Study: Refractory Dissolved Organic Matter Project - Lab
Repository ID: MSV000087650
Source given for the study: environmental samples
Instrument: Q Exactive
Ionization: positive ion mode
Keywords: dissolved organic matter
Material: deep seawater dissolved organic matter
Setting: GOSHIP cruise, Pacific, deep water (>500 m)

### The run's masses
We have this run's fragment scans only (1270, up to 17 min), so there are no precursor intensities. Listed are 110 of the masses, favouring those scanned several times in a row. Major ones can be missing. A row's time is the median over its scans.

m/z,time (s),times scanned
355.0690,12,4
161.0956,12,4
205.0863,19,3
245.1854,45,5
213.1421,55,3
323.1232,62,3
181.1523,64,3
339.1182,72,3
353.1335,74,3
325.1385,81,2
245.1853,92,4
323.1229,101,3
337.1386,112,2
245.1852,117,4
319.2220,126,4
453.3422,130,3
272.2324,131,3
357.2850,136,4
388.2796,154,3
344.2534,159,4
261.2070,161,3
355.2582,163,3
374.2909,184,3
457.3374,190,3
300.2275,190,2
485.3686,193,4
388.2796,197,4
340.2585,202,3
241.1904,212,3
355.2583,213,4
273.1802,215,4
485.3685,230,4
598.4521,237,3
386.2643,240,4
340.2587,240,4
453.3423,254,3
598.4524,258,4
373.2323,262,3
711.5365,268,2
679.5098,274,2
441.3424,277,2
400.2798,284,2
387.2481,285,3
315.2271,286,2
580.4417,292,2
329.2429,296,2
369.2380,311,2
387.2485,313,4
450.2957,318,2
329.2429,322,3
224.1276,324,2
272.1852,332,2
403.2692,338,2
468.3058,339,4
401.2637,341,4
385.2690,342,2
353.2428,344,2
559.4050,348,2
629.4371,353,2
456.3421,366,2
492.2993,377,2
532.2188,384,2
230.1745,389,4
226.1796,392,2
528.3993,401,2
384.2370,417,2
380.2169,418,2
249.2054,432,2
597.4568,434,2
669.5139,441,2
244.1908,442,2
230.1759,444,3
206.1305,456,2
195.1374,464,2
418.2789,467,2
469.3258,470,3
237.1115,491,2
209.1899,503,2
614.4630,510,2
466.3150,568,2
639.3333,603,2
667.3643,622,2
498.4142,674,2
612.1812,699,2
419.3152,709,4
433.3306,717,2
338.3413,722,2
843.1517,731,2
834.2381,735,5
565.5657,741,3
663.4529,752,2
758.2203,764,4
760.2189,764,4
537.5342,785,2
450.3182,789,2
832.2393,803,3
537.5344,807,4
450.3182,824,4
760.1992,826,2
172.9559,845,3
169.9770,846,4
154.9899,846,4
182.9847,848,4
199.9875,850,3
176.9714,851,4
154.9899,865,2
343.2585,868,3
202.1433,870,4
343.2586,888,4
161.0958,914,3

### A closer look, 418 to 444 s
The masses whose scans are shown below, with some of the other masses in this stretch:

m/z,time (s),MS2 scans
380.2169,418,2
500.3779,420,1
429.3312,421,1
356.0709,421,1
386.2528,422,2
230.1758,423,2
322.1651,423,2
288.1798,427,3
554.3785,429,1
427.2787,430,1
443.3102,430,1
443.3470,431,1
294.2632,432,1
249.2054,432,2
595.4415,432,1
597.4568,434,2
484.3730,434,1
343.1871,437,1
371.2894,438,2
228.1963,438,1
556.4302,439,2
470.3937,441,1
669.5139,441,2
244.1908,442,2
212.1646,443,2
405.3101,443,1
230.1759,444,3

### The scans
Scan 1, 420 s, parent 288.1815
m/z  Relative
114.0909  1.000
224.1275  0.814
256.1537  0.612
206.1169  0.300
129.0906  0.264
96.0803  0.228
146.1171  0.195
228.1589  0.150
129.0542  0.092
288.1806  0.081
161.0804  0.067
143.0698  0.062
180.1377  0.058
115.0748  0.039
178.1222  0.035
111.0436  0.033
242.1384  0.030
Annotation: Ion C14H26NO5+, likely [M+H]+ of C14H25NO5; structure open. Class: Fatty Acyls.
Chance of each structure for C14H25NO5 [M+H]+: 0.10 COC(=O)CCCCCNC(=O)CCCCCC(=O)O (in silico); 0.05 COC(=O)CCCCCNC(=O)CCCCC(=O)OC (in silico); 0.85 none of these
Peak assignments: 96.0803 C6H10N+; 114.0909 C6H12NO+; 129.0542 C6H9O3+; 129.0906 C7H13O2+; 143.0698 C7H11O3+; 146.1171 C7H16NO2+; 161.0804 C7H13O4+; 180.1377 C11H18NO+; 206.1169 C12H16NO2+; 224.1275 C12H18NO3+; 228.1589 C12H22NO3+; 256.1537 C13H22NO4+; 288.1806 precursor

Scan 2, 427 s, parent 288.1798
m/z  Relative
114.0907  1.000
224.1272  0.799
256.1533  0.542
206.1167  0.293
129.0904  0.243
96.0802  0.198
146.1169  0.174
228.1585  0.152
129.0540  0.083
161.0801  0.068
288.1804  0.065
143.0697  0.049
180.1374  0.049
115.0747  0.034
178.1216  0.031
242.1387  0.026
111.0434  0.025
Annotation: Ion C14H26NO5+, likely [M+H]+ of C14H25NO5; structure open. Class: Fatty Acyls.
Chance of each structure for C14H25NO5 [M+H]+: 0.10 COC(=O)CCCCCNC(=O)CCCCCC(=O)O (in silico); 0.05 COC(=O)CCCCCNC(=O)CCCCC(=O)OC (in silico); 0.85 none of these
Peak assignments: 96.0802 C6H10N+; 114.0907 C6H12NO+; 129.0540 C6H9O3+; 129.0904 C7H13O2+; 143.0697 C7H11O3+; 146.1169 C7H16NO2+; 161.0801 C7H13O4+; 180.1374 C11H18NO+; 206.1167 C12H16NO2+; 224.1272 C12H18NO3+; 228.1585 C12H22NO3+; 256.1533 C13H22NO4+; 288.1804 precursor

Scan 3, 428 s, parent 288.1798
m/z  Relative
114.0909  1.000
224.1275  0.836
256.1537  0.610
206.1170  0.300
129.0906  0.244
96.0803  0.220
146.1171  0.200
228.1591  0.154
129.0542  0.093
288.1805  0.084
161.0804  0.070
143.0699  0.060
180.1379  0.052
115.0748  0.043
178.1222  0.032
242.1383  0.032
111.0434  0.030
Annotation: Ion C14H26NO5+, likely [M+H]+ of C14H25NO5; structure open. Class: Fatty Acyls.
Chance of each structure for C14H25NO5 [M+H]+: 0.10 COC(=O)CCCCCNC(=O)CCCCCC(=O)O (in silico); 0.05 COC(=O)CCCCCNC(=O)CCCCC(=O)OC (in silico); 0.85 none of these
Peak assignments: 96.0803 C6H10N+; 114.0909 C6H12NO+; 115.0748 C6H11O2+; 129.0542 C6H9O3+; 129.0906 C7H13O2+; 143.0699 C7H11O3+; 146.1171 C7H16NO2+; 161.0804 C7H13O4+; 180.1379 C11H18NO+; 206.1170 C12H16NO2+; 224.1275 C12H18NO3+; 228.1591 C12H22NO3+; 256.1537 C13H22NO4+; 288.1805 precursor

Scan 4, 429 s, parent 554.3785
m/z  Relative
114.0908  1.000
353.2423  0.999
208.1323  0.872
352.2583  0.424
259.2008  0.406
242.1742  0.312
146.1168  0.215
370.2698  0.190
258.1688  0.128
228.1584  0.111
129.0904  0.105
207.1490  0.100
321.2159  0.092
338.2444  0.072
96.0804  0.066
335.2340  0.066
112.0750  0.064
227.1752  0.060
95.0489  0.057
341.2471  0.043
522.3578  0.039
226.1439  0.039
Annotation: Ion formula probably C29H52N3O7+.
Peak assignments: 95.0489 C6H7O+; 96.0804 C6H10N+; 112.0750 C6H10NO+; 114.0908 C6H12NO+; 129.0904 C7H13O2+; 146.1168 C7H16NO2+; 207.1490 C12H19N2O+; 208.1323 C12H18NO2+; 227.1752 C12H23N2O2+; 228.1584 C12H22NO3+; 242.1742 C13H24NO3+; 258.1688 C13H24NO4+; 259.2008 C13H27N2O3+; 321.2159 C18H29N2O3+; 352.2583 C19H34N3O3+; 353.2423 C19H33N2O4+

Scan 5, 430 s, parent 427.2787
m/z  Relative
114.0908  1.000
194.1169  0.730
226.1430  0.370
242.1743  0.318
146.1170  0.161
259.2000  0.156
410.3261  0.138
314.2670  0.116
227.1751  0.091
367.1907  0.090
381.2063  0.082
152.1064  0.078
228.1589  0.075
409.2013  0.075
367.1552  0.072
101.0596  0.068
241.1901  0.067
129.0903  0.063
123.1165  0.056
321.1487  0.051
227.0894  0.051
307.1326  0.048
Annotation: Small ions: 152.1064 C9H14NO+, 146.1170 C7H16NO2+, 129.0903 C7H13O2+, 123.1165 C9H15+, 114.0908 C6H12NO+, 101.0596 C5H9O2+. Formula candidates: C22H39N2O6+, score 0.24. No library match.

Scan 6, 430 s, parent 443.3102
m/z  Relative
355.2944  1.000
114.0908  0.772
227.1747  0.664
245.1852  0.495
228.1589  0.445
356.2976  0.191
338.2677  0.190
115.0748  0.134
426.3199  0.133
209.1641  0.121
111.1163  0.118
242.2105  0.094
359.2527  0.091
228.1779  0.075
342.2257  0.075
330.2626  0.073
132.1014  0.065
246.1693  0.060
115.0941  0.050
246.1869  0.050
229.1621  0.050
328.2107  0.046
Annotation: Formula candidates: C23H43N2O6+, score 0.51. Assuming C23H43N2O6+: assigned ions: 359.2527 C18H35N2O5+, 355.2944 C20H39N2O3+, 342.2257 C18H32NO5+, 338.2677 C20H36NO3+, 330.2626 C18H36NO4+, 328.2107 C17H30NO5+, 246.1693 C12H24NO4+, 245.1852 C12H25N2O3+, 242.2105 C14H28NO2+, 228.1589 C12H22NO3+, 227.1747 C12H23N2O2+, 209.1641 C12H21N2O+, 132.1014 C6H14NO2+, 115.0748 C6H11O2+, 114.0908 C6H12NO+, 111.1163 C8H15+. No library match.

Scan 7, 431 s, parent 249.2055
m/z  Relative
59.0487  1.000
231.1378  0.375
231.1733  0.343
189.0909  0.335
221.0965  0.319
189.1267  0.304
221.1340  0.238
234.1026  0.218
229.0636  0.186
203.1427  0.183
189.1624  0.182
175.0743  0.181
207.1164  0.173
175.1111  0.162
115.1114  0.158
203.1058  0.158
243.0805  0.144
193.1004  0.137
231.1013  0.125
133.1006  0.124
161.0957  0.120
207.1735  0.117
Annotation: Small ions: 115.1114 C7H15O+, 59.0487 C3H7O+. Formula: undetermined. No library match.

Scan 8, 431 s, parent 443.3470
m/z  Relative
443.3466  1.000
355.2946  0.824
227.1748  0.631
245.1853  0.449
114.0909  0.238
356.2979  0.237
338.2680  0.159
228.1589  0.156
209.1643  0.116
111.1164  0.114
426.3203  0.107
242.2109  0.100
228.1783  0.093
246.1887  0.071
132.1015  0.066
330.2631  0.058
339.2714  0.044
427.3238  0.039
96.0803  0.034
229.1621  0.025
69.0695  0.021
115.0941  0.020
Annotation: Ion formula C24H47N2O5+; adduct and structure open. Class: Fatty Acyls.
Peak assignments: 96.0803 C6H10N+; 111.1164 C8H15+; 114.0909 C6H12NO+; 132.1015 C6H14NO2+; 209.1643 C12H21N2O+; 227.1748 C12H23N2O2+; 228.1589 C12H22NO3+; 242.2109 C14H28NO2+; 245.1853 C12H25N2O3+; 330.2631 C18H36NO4+; 338.2680 C20H36NO3+; 355.2946 C20H39N2O3+; 426.3203 C24H44NO5+; 443.3466 precursor

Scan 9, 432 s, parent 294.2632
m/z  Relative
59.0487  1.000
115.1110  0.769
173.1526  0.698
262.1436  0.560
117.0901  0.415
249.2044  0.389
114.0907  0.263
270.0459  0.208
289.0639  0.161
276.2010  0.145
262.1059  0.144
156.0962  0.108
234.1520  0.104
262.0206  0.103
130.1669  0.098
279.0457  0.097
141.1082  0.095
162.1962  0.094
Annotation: Precursor loses C2H7N to 249.2044. Small ions: 59.0487 C3H7O+. Formula: undetermined. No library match.

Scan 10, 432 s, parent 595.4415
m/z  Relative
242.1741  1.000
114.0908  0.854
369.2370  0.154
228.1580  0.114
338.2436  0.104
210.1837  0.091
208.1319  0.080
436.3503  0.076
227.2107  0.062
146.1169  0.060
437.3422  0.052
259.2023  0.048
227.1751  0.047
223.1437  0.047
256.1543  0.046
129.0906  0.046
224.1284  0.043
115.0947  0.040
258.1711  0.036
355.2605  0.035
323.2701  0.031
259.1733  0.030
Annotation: Small ions: 146.1169 C7H16NO2+, 114.0908 C6H12NO+. Formula candidates: C32H59N4O6+, score 0.11. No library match.

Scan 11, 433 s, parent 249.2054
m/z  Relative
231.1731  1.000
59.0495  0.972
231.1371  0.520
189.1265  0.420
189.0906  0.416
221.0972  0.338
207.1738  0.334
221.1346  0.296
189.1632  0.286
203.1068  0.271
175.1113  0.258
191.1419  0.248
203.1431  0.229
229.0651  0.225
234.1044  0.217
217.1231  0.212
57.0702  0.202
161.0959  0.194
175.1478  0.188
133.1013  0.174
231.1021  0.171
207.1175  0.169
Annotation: Small ions: 59.0495 C3H7O+, 57.0702 C4H9+. Formula: undetermined. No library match.

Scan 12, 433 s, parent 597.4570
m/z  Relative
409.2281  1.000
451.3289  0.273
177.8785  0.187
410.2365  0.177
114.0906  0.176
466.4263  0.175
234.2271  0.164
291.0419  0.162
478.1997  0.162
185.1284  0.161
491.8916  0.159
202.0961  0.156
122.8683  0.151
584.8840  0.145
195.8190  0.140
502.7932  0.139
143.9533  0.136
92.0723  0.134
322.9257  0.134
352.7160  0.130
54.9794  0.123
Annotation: Ion formula probably C32H61N4O6+. A better scan would help confirm this.

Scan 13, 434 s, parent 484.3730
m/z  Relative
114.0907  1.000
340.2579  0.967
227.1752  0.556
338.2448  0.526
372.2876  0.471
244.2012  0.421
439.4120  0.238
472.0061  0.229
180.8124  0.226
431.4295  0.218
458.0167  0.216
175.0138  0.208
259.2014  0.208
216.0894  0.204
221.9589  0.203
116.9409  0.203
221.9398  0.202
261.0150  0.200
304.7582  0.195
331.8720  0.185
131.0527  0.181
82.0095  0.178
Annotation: Ion formula C26H50N3O5+; adduct and structure open. This ion alone may not settle the call.
Peak assignments: 114.0907 C6H12NO+; 216.0894 C12H12N2O2+•; 227.1752 C12H23N2O2+; 244.2012 C12H26N3O2+; 259.2014 C13H27N2O3+; 338.2448 C20H34O4+•; 340.2579 C18H34N3O3+; 372.2876 C24H38NO2+

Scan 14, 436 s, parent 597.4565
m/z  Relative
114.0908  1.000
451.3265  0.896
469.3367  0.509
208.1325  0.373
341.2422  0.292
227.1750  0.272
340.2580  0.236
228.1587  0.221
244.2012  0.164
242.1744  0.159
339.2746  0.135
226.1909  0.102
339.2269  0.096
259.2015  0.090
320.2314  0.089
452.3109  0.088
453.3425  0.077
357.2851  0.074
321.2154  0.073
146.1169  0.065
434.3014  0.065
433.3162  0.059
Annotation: Ion formula probably C32H61N4O6+.
Peak assignments: 114.0908 C6H12NO+; 146.1169 C7H16NO2+; 208.1325 C12H18NO2+; 226.1909 C12H24N3O+; 227.1750 C12H23N2O2+; 228.1587 C12H22NO3+; 242.1744 C13H24NO3+; 244.2012 C12H26N3O2+; 259.2015 C13H27N2O3+; 320.2314 C18H30N3O2+; 321.2154 C18H29N2O3+; 339.2269 C18H31N2O4+; 339.2746 C18H35N4O2+; 340.2580 C18H34N3O3+; 341.2422 C18H33N2O4+; 357.2851 C18H37N4O3+; 451.3265 C24H43N4O4+; 452.3109 C24H42N3O5+; 453.3425 C24H45N4O4+; 469.3367 C24H45N4O5+

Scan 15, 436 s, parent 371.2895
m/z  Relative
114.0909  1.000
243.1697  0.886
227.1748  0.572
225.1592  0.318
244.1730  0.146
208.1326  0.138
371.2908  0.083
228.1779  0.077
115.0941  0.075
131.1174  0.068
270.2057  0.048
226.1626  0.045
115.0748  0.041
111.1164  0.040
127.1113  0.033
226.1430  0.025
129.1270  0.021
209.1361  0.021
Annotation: Ion formula C20H39N2O4+; adduct and structure open.
Peak assignments: 114.0909 C6H12NO+; 115.0748 C6H11O2+; 131.1174 C6H15N2O+; 225.1592 C12H21N2O2+; 227.1748 C12H23N2O2+; 243.1697 C12H23N2O3+; 270.2057 C15H28NO3+; 371.2908 precursor

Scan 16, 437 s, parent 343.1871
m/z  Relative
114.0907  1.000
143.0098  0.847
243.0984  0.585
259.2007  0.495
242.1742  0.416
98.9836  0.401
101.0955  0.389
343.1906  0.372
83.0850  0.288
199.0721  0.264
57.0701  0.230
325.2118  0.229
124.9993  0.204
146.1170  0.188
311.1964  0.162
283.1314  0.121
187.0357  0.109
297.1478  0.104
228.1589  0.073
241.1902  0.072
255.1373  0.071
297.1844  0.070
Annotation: Ion formula probably C14H32O7P+. A better scan would help confirm this.
Peak assignments: 57.0701 C4H9+; 83.0850 C6H11+; 98.9836 H4O4P+; 101.0955 C6H13O+; 124.9993 C2H6O4P+; 143.0098 C2H8O5P+; 187.0357 C4H12O6P+; 199.0721 C6H16O5P+; 243.0984 C8H20O6P+; 343.1906 precursor

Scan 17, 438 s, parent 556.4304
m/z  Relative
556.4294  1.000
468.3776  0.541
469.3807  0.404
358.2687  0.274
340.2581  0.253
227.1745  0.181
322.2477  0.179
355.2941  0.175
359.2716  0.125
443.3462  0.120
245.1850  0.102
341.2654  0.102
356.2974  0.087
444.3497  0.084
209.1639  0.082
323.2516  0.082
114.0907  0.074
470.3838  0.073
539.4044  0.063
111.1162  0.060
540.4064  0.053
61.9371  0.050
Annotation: Ion C30H58N3O6+, likely [M+H]+ of C30H57N3O6; structure open.
Peak assignments: 111.1162 C8H15+; 114.0907 C6H12NO+; 209.1639 C12H21N2O+; 227.1745 C12H23N2O2+; 245.1850 C12H25N2O3+; 322.2477 C18H32N3O2+; 340.2581 C18H34N3O3+; 355.2941 C20H39N2O3+; 358.2687 C18H36N3O4+; 443.3462 C24H47N2O5+; 468.3776 C26H50N3O4+; 539.4044 C30H55N2O6+; 556.4294 precursor

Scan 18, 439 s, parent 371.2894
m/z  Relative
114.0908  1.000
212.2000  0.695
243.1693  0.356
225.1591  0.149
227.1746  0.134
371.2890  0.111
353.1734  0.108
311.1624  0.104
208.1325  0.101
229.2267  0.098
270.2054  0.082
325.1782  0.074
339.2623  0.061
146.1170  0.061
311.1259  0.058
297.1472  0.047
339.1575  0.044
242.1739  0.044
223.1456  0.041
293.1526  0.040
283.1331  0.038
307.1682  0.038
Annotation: Ion formula probably C20H39N2O4+.
Peak assignments: 114.0908 C6H12NO+; 146.1170 C7H16NO2+; 212.2000 C13H26NO+; 225.1591 C12H21N2O2+; 227.1746 C12H23N2O2+; 229.2267 C13H29N2O+; 242.1739 C13H24NO3+; 243.1693 C12H23N2O3+; 270.2054 C15H28NO3+; 339.2623 C19H35N2O3+; 371.2890 precursor

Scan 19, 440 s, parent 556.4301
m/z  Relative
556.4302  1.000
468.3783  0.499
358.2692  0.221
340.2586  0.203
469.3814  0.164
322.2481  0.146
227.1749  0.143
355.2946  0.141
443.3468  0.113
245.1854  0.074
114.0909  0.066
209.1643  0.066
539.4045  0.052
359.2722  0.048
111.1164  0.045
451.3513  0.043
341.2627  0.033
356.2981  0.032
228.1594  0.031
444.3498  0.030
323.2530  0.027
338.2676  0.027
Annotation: Ion formula C30H58N3O6+; adduct and structure open.
Peak assignments: 111.1164 C8H15+; 114.0909 C6H12NO+; 209.1643 C12H21N2O+; 227.1749 C12H23N2O2+; 228.1594 C12H22NO3+; 245.1854 C12H25N2O3+; 322.2481 C18H32N3O2+; 338.2676 C20H36NO3+; 340.2586 C18H34N3O3+; 355.2946 C20H39N2O3+; 358.2692 C18H36N3O4+; 443.3468 C24H47N2O5+; 451.3513 C26H47N2O4+; 468.3783 C26H50N3O4+; 539.4045 C30H55N2O6+; 556.4302 precursor

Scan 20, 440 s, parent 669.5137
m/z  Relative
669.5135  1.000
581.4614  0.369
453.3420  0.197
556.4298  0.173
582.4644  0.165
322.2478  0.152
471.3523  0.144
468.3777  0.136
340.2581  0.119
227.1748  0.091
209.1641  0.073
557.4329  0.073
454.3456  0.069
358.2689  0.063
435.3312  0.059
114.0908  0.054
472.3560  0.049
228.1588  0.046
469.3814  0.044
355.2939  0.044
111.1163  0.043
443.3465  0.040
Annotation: Small ions: 114.0908 C6H12NO+, 111.1163 C8H15+. Formula: undetermined. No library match.

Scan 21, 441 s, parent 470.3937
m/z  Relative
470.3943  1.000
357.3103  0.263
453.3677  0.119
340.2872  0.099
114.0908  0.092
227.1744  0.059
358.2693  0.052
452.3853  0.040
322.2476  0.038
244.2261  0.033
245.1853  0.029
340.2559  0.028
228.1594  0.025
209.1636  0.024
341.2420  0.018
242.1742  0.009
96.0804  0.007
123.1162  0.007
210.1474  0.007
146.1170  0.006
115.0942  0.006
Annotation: Ion C26H52N3O4+, likely [M+H]+ of C26H51N3O4; structure open.
Peak assignments: 114.0908 C6H12NO+; 209.1636 C12H21N2O+; 227.1744 C12H23N2O2+; 228.1594 C12H22NO3+; 244.2261 C14H30NO2+; 245.1853 C12H25N2O3+; 322.2476 C20H34O3+•; 340.2872 C23H36N2+•; 341.2420 C18H33N2O4+; 357.3103 C20H41N2O3+; 358.2693 C18H36N3O4+; 453.3677 C26H49N2O4+; 470.3943 precursor

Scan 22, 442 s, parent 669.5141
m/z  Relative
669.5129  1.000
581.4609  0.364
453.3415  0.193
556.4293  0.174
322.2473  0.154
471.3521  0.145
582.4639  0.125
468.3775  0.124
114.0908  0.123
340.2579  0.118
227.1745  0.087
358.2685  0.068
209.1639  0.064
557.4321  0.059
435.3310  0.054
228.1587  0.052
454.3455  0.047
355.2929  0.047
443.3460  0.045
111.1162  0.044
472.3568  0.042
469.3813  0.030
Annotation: Small ions: 114.0908 C6H12NO+, 111.1162 C8H15+. Formula: undetermined. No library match.

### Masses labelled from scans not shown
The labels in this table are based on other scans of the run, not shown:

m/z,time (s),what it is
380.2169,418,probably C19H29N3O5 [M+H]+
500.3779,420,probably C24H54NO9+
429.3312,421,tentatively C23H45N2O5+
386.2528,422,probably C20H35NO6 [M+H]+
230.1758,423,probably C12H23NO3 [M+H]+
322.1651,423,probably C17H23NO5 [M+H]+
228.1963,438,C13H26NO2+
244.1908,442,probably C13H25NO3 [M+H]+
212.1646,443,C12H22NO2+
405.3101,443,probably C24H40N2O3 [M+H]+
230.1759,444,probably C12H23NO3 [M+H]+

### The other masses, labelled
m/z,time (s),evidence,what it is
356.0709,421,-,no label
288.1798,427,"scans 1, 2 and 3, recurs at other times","probably C14H25NO5 [M+H]+ (perhaps background, or a peak's tail)"
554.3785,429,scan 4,tentatively C29H52N3O7+
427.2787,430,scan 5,no label
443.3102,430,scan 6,no label
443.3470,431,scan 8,C24H47N2O5+
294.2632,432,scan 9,no label
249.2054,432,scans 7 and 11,no label
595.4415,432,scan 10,no label
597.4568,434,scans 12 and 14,tentatively C32H61N4O6+
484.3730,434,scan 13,probably C26H50N3O5+
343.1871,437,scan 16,tentatively C14H32O7P+
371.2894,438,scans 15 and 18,C20H39N2O4+
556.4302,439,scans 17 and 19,probably C30H57N3O6 [M+H]+
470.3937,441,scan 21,probably C26H51N3O4 [M+H]+
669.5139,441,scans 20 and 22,no label